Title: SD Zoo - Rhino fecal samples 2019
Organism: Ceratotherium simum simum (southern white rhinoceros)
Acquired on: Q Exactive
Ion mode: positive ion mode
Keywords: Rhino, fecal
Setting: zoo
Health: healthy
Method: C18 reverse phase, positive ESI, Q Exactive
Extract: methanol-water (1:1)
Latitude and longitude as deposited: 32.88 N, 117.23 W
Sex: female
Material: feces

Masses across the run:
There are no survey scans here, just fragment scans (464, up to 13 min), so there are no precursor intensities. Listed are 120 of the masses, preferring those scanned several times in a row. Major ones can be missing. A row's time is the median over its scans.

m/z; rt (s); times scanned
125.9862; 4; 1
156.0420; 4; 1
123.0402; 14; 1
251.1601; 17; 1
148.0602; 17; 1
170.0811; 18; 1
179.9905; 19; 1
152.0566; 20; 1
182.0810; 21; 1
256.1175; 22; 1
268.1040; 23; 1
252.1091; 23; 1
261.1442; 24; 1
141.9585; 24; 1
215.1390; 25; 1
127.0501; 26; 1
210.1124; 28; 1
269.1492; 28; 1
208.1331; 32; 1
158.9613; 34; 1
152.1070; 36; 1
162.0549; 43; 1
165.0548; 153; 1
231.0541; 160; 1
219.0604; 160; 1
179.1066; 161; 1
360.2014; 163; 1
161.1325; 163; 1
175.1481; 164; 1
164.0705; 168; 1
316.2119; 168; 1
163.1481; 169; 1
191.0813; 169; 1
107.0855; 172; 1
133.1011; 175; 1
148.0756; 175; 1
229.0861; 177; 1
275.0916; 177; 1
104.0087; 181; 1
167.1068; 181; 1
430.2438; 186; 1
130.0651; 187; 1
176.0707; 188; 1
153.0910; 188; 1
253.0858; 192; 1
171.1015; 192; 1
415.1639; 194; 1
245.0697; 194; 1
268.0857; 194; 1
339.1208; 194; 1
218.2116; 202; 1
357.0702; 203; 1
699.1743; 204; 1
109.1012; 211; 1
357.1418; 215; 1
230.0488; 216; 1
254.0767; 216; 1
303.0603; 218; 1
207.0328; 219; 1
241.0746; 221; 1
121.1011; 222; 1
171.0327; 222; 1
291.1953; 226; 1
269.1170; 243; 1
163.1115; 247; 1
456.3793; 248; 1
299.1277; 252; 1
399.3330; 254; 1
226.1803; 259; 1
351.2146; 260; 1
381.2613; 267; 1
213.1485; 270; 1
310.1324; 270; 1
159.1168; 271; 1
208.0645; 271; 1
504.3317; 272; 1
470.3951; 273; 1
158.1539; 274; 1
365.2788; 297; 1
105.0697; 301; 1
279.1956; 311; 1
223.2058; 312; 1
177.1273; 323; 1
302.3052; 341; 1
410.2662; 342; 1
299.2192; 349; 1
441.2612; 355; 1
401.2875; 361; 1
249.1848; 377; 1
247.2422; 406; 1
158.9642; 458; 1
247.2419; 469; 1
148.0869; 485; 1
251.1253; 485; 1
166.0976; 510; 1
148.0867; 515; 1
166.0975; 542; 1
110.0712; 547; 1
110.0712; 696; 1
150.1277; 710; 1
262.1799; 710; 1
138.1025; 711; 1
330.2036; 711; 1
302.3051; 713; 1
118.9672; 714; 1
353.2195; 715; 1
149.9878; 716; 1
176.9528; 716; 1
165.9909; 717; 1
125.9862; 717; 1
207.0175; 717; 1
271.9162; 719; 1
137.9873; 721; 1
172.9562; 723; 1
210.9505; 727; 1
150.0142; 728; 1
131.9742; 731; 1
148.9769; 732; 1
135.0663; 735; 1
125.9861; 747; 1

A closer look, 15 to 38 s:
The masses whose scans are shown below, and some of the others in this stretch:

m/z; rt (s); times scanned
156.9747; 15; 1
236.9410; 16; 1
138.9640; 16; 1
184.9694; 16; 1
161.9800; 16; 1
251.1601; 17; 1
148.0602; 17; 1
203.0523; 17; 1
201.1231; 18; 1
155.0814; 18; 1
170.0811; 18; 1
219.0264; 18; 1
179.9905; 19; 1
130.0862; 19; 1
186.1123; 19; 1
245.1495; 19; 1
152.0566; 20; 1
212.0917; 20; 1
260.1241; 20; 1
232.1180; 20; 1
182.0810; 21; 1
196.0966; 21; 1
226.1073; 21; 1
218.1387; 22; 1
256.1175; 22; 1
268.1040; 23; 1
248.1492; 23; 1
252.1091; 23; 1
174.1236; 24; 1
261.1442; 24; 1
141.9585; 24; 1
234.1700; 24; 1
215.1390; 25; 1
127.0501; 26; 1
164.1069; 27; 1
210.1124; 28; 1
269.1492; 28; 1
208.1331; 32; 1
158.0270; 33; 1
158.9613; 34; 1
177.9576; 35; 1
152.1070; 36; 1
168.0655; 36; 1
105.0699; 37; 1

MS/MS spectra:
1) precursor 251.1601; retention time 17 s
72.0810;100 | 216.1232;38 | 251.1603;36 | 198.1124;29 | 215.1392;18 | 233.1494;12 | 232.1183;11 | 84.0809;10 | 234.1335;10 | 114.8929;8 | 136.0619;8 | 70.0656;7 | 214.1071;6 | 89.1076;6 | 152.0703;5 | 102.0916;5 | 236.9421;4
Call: Likely formula C10H22N2O5 ([M+H]+, ion C10H23N2O5+).
Ranked candidates for C10H22N2O5 [M+H]+:
NCCCCNCC(=O)C(O)C(O)C(O)CO (in silico): 0.05
NCCCCNC1C(O)OC(CO)C(O)C1O (in silico): 0.04
NCCCCNCC1(O)OC(CO)C(O)C1O (in silico): 0.04
NCCCCNC(C=O)C(O)C(O)C(O)CO (in silico): 0.03
other: 0.84
Annotated peaks:
251.1603: precursor
234.1335: C10H20NO5+
233.1494: C10H21N2O4+
216.1232: C10H18NO4+
215.1392: C10H19N2O3+
198.1124: C10H16NO3+
152.0703: C8H10NO2+
102.0916: C5H12NO+
89.1076: C4H13N2+
84.0809: C5H10N+
72.0810: C4H10N+
70.0656: C4H8N+

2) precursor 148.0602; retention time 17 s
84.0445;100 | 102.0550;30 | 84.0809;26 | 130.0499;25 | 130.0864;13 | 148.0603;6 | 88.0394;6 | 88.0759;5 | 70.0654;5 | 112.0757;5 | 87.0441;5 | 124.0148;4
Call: [M+H]+ of C5H9NO4. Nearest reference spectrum glutamic acid, C(=O)(O)C(N)CCC(=O)O; the fit is partial, so an isomer is as likely.
Annotated peaks:
148.0603: precursor
130.0499: C5H8NO3+
102.0550: C4H8NO2+
84.0445: C4H6NO+

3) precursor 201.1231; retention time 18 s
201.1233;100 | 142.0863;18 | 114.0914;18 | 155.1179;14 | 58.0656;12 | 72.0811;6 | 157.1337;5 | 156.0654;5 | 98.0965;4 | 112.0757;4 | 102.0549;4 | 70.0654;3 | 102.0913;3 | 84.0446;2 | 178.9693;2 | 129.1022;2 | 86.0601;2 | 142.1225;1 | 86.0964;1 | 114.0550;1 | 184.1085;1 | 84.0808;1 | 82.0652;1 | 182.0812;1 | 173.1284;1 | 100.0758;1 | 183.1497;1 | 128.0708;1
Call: Ion formula C9H17N2O3+; adduct and structure open. Likely class: Carboxylic acids and derivatives.
Annotated peaks:
201.1233: precursor
173.1284: C8H17N2O2+
157.1337: C8H17N2O+
156.0654: C7H10NO3+
155.1179: C8H15N2O+
142.1225: C8H16NO+
142.0863: C7H12NO2+
129.1022: C6H13N2O+
128.0708: C6H10NO2+
114.0914: C6H12NO+
114.0550: C5H8NO2+
112.0757: C6H10NO+
102.0913: C5H12NO+
102.0549: C4H8NO2+
100.0758: C5H10NO+
98.0965: C6H12N+
86.0964: C5H12N+
86.0601: C4H8NO+
84.0808: C5H10N+
84.0446: C4H6NO+
82.0652: C5H8N+
72.0811: C4H10N+
70.0654: C4H8N+
58.0656: C3H8N+

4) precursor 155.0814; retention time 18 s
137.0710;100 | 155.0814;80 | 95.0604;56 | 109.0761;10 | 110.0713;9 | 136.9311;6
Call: Likely formula C7H10N2O2 ([M+H]+, ion C7H11N2O2+).
Ranked candidates for C7H10N2O2 [M+H]+:
3-(1-methylimidazol-4-yl)propanoic acid, Cn1cnc(CCC(=O)O)c1: 0.10
other: 0.90
Annotated peaks:
155.0814: precursor
137.0710: C7H9N2O+
109.0761: C6H9N2+
95.0604: C5H7N2+

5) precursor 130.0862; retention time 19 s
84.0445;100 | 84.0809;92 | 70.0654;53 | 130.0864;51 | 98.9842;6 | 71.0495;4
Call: Ion formula C6H12NO2+; adduct and structure open. Likely class: Carboxylic acids and derivatives.
Annotated peaks:
130.0864: precursor
84.0809: C5H10N+
84.0445: C4H6NO+
71.0495: C4H7O+
70.0654: C4H8N+

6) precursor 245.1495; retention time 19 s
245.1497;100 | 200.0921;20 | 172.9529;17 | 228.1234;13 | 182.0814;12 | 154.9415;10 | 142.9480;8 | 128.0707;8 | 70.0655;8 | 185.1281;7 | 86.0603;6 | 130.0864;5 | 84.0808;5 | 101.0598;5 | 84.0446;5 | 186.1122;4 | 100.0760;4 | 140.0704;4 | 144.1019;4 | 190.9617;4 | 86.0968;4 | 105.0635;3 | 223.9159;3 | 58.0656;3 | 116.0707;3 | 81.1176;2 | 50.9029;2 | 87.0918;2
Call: Ion formula C11H21N2O4+; adduct and structure open.
Annotated peaks:
245.1497: precursor
228.1234: C11H18NO4+
200.0921: C9H14NO4+
186.1122: C9H16NO3+
185.1281: C9H17N2O2+
182.0814: C9H12NO3+
144.1019: C7H14NO2+
140.0704: C7H10NO2+
130.0864: C6H12NO2+
128.0707: C6H10NO2+
116.0707: C5H10NO2+
101.0598: C5H9O2+
100.0760: C5H10NO+
87.0918: C4H11N2+
86.0968: C5H12N+
86.0603: C4H8NO+
84.0808: C5H10N+
84.0446: C4H6NO+
70.0655: C4H8N+
58.0656: C3H8N+

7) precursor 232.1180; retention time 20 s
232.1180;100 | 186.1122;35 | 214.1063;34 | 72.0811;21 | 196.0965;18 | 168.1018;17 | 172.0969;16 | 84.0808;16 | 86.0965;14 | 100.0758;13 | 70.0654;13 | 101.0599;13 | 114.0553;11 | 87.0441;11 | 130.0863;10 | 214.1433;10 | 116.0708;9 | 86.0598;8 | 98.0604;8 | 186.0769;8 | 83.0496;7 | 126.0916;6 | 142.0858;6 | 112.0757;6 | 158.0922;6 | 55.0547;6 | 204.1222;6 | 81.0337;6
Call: Ion formula C10H18NO5+; adduct and structure open. Likely class: Carboxylic acids and derivatives.
Ranked candidates:
CC(C)C(NCC(=O)C(O)C(O)CO)C(=O)O as [M+H-H2O]+: 0.08
CC(C)C(C(=O)O)N1CC(O)CC1C(=O)O as [M+H]+: 0.05
other: 0.87
Annotated peaks:
232.1180: precursor
204.1222: C9H18NO4+
196.0965: C10H14NO3+
186.1122: C9H16NO3+
186.0769: C8H12NO4+
172.0969: C8H14NO3+
168.1018: C9H14NO2+
142.0858: C7H12NO2+
130.0863: C6H12NO2+
126.0916: C7H12NO+
116.0708: C5H10NO2+
114.0553: C5H8NO2+
112.0757: C6H10NO+
101.0599: C5H9O2+
100.0758: C5H10NO+
98.0604: C5H8NO+
87.0441: C4H7O2+
86.0965: C5H12N+
86.0598: C4H8NO+
84.0808: C5H10N+
83.0496: C5H7O+
81.0337: C5H5O+
72.0811: C4H10N+
70.0654: C4H8N+
55.0547: C4H7+

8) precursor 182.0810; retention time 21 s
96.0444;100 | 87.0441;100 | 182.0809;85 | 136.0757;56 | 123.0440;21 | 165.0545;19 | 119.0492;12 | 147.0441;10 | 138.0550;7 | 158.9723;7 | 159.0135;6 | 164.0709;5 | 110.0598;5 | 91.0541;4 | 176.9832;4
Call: Ion formula C9H12NO3+; adduct and structure open.
Annotated peaks:
182.0809: precursor
165.0545: C9H9O3+
164.0709: C9H10NO2+
147.0441: C9H7O2+
138.0550: C7H8NO2+
136.0757: C8H10NO+
123.0440: C7H7O2+
119.0492: C8H7O+
110.0598: C6H8NO+
96.0444: C5H6NO+
91.0541: C7H7+
87.0441: C4H7O2+

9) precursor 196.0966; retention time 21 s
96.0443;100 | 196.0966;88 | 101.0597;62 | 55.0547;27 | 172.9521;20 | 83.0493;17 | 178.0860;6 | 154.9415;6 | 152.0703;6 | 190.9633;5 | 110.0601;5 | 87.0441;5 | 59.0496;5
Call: Ion formula C10H14NO3+; adduct and structure open.
Annotated peaks:
196.0966: precursor
178.0860: C10H12NO2+
152.0703: C8H10NO2+
110.0601: C6H8NO+
101.0597: C5H9O2+
96.0443: C5H6NO+
87.0441: C4H7O2+
83.0493: C5H7O+
59.0496: C3H7O+
55.0547: C4H7+

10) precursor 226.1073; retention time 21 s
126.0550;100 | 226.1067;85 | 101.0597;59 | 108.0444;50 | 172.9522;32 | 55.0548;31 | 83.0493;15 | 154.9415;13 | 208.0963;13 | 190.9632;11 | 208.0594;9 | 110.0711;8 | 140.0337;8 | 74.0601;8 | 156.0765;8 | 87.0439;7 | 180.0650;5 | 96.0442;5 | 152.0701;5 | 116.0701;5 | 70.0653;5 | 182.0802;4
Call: Ion formula C11H16NO4+; adduct and structure open.
Ranked candidates for C11H15NO4 [M+H]+:
5-(3-hydroxy-2-methyl-4-oxo-1-pyridinyl)pentanoic acid, Cc1c(O)c(=O)ccn1CCCCC(=O)O: 0.18
other: 0.82
Annotated peaks:
226.1067: precursor
208.0963: C11H14NO3+
180.0650: C9H10NO3+
152.0701: C8H10NO2+
140.0337: C6H6NO3+
126.0550: C6H8NO2+
116.0701: C5H10NO2+
108.0444: C6H6NO+
101.0597: C5H9O2+
96.0442: C5H6NO+
87.0439: C4H7O2+
83.0493: C5H7O+
74.0601: C3H8NO+
70.0653: C4H8N+
55.0548: C4H7+

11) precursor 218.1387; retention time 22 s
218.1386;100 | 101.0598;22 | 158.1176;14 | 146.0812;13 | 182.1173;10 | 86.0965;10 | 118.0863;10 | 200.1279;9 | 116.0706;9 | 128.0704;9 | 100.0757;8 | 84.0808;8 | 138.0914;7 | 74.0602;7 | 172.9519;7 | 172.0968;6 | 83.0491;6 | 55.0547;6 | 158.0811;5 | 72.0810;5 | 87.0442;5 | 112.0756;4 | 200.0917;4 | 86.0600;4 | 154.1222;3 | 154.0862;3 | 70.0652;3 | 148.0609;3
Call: Ion formula C10H20NO4+; adduct and structure open.
Annotated peaks:
218.1386: precursor
200.1279: C10H18NO3+
182.1173: C10H16NO2+
172.0968: C8H14NO3+
158.1176: C8H16NO2+
158.0811: C7H12NO3+
154.1222: C9H16NO+
154.0862: C8H12NO2+
148.0609: C5H10NO4+
146.0812: C6H12NO3+
138.0914: C8H12NO+
128.0704: C6H10NO2+
118.0863: C5H12NO2+
116.0706: C5H10NO2+
112.0756: C6H10NO+
101.0598: C5H9O2+
100.0757: C5H10NO+
87.0442: C4H7O2+
86.0965: C5H12N+
86.0600: C4H8NO+
84.0808: C5H10N+
83.0491: C5H7O+
74.0602: C3H8NO+
72.0810: C4H10N+
70.0652: C4H8N+
55.0547: C4H7+

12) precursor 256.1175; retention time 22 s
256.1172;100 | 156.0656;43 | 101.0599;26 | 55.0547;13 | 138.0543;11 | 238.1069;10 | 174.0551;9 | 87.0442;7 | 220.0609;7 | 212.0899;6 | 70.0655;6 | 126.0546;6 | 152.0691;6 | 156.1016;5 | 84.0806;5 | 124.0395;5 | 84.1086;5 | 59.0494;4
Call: Tentative composition C12H18NO5+.
Annotated peaks:
256.1172: precursor
238.1069: C12H16NO4+
174.0551: C10H8NO2+
156.1016: C8H14NO2+
156.0656: C7H10NO3+
138.0543: C7H8NO2+
126.0546: C6H8NO2+
124.0395: C6H6NO2+
101.0599: C5H9O2+
87.0442: C4H7O2+
84.0806: C5H10N+
70.0655: C4H8N+
59.0494: C3H7O+
55.0547: C4H7+

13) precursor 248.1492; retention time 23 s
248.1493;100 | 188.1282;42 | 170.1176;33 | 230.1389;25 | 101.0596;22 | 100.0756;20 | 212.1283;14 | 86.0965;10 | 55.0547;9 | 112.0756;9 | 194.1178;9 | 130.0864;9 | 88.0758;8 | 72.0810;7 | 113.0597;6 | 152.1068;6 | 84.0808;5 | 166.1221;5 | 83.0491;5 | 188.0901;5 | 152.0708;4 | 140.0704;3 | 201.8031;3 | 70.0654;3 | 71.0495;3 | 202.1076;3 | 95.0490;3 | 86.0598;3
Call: Likely formula C11H21NO5 ([M+H]+, ion C11H22NO5+).
Annotated peaks:
248.1493: precursor
230.1389: C11H20NO4+
212.1283: C11H18NO3+
202.1076: C9H16NO4+
194.1178: C11H16NO2+
188.1282: C9H18NO3+
170.1176: C9H16NO2+
166.1221: C10H16NO+
152.1068: C9H14NO+
152.0708: C8H10NO2+
130.0864: C6H12NO2+
113.0597: C6H9O2+
112.0756: C6H10NO+
101.0596: C5H9O2+
100.0756: C5H10NO+
95.0490: C6H7O+
88.0758: C4H10NO+
86.0965: C5H12N+
86.0598: C4H8NO+
84.0808: C5H10N+
83.0491: C5H7O+
72.0810: C4H10N+
71.0495: C4H7O+
70.0654: C4H8N+
55.0547: C4H7+

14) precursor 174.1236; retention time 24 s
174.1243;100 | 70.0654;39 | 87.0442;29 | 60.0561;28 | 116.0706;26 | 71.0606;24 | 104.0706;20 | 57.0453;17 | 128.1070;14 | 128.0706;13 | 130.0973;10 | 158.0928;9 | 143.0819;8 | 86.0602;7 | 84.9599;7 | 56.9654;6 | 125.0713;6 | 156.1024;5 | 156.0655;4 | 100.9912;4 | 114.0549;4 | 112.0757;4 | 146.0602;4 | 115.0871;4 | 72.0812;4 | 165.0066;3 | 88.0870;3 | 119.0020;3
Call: Likely formula C7H15N3O2 ([M+H]+, ion C7H16N3O2+). Likely class: Carboxylic acids and derivatives.
Ranked candidates for C7H15N3O2 [M+H]+:
CN=C(NC)NCCCC(=O)O (in silico): 0.21
other: 0.79
Annotated peaks:
174.1243: precursor
158.0928: C6H12N3O2+
143.0819: C6H11N2O2+
130.0973: C5H12N3O+
128.0706: C6H10NO2+
125.0713: C6H9N2O+
116.0706: C5H10NO2+
115.0871: C5H11N2O+
114.0549: C5H8NO2+
112.0757: C6H10NO+
104.0706: C4H10NO2+
88.0870: C3H10N3+
87.0442: C4H7O2+
86.0602: C4H8NO+
72.0812: C4H10N+
71.0606: C3H7N2+
70.0654: C4H8N+
57.0453: C2H5N2+

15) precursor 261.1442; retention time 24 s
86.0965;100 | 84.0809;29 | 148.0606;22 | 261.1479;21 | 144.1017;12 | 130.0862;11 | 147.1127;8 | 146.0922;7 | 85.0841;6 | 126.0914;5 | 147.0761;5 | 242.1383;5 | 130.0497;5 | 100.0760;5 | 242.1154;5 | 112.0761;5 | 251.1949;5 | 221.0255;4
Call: C11H20N2O5, [M+H]+: Leu-Glu or an isomer (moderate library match). CC(C)CC(N)C(=O)NC(CCC(=O)O)C(=O)O. Belongs to Organic acids and derivatives / Carboxylic acids and derivatives.
Annotated peaks:
148.0606: C5H10NO4+
147.1127: C6H15N2O2+
147.0761: C5H11N2O3+
130.0862: C6H12NO2+
130.0497: C5H8NO3+
100.0760: C5H10NO+
86.0965: C5H12N+
84.0809: C5H10N+

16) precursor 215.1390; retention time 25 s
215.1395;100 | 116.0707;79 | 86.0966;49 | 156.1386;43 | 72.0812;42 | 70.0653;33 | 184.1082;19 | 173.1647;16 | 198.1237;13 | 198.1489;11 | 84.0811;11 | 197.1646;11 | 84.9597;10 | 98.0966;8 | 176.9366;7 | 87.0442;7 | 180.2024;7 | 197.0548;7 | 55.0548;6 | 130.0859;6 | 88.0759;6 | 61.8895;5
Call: Likely formula C10H18N2O3 ([M+H]+, ion C10H19N2O3+). Likely class: Carboxylic acids and derivatives.
Annotated peaks:
215.1395: precursor
156.1386: C9H18NO+
130.0859: C6H12NO2+
116.0707: C5H10NO2+
98.0966: C6H12N+
88.0759: C4H10NO+
87.0442: C4H7O2+
86.0966: C5H12N+
84.0811: C5H10N+
72.0812: C4H10N+
70.0653: C4H8N+
55.0548: C4H7+

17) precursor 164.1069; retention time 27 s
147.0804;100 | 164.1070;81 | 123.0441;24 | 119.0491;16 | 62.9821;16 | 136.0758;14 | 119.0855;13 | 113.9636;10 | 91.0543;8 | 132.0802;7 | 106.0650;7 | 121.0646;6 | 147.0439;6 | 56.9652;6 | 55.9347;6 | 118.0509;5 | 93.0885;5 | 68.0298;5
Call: Ion formula C10H14NO+; adduct and structure open.
Annotated peaks:
164.1070: precursor
147.0804: C10H11O+
136.0758: C8H10NO+
132.0802: C9H10N+
121.0646: C8H9O+
119.0855: C9H11+
119.0491: C8H7O+
106.0650: C7H8N+
91.0543: C7H7+

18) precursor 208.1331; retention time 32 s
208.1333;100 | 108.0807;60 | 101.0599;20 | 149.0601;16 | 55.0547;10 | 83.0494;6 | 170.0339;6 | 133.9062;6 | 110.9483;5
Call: Ion formula C12H18NO2+; adduct and structure open.
Annotated peaks:
208.1333: precursor
149.0601: C9H9O2+
108.0807: C7H10N+
101.0599: C5H9O2+
83.0494: C5H7O+
55.0547: C4H7+

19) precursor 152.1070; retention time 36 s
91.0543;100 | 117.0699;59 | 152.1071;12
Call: Ion formula C9H14NO+; adduct and structure open.
Annotated peaks:
152.1071: precursor
117.0699: C9H9+
91.0543: C7H7+

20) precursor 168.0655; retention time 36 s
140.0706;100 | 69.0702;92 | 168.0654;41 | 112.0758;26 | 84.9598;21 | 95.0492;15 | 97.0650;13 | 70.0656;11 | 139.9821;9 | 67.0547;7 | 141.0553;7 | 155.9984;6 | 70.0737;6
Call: Ion formula C8H10NO3+; adduct and structure open.
Annotated peaks:
168.0654: precursor
141.0553: C7H9O3+
140.0706: C7H10NO2+
112.0758: C6H10NO+
97.0650: C6H9O+
95.0492: C6H7O+
70.0656: C4H8N+
69.0702: C5H9+
67.0547: C5H7+

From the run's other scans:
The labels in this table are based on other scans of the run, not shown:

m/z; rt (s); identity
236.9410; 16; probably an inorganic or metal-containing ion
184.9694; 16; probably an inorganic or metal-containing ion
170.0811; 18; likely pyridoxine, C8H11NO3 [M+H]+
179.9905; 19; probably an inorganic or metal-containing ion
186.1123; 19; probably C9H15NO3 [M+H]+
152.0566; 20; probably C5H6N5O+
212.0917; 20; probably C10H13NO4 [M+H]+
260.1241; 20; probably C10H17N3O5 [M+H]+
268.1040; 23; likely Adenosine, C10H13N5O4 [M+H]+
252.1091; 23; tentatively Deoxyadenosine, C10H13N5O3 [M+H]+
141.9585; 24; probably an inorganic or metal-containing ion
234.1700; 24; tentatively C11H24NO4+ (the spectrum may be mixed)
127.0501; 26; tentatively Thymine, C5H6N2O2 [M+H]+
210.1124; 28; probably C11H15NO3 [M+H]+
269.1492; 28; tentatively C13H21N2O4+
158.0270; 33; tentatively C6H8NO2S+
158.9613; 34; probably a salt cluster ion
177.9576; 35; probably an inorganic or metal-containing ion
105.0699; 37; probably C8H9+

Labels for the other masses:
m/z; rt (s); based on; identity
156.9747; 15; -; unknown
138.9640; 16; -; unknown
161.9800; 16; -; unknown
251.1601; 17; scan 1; probably C10H22N2O5 [M+H]+
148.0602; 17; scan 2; tentatively glutamic acid or an isomer, C5H9NO4 [M+H]+
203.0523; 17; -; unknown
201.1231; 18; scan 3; C9H17N2O3+
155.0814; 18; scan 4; probably C7H10N2O2 [M+H]+
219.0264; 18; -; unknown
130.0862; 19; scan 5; C6H12NO2+
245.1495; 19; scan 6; C11H21N2O4+
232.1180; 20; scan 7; C10H18NO5+
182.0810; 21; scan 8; C9H12NO3+
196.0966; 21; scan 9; C10H14NO3+
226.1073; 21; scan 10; C11H16NO4+
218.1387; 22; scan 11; C10H20NO4+
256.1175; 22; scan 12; tentatively C12H18NO5+
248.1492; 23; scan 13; probably C11H21NO5 [M+H]+
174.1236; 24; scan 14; probably C7H15N3O2 [M+H]+
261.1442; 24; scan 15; tentatively Leu-Glu or an isomer, C11H20N2O5 [M+H]+
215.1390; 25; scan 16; probably C10H18N2O3 [M+H]+
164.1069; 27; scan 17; C10H14NO+
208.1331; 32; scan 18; C12H18NO2+
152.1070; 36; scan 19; C9H14NO+
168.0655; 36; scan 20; C8H10NO3+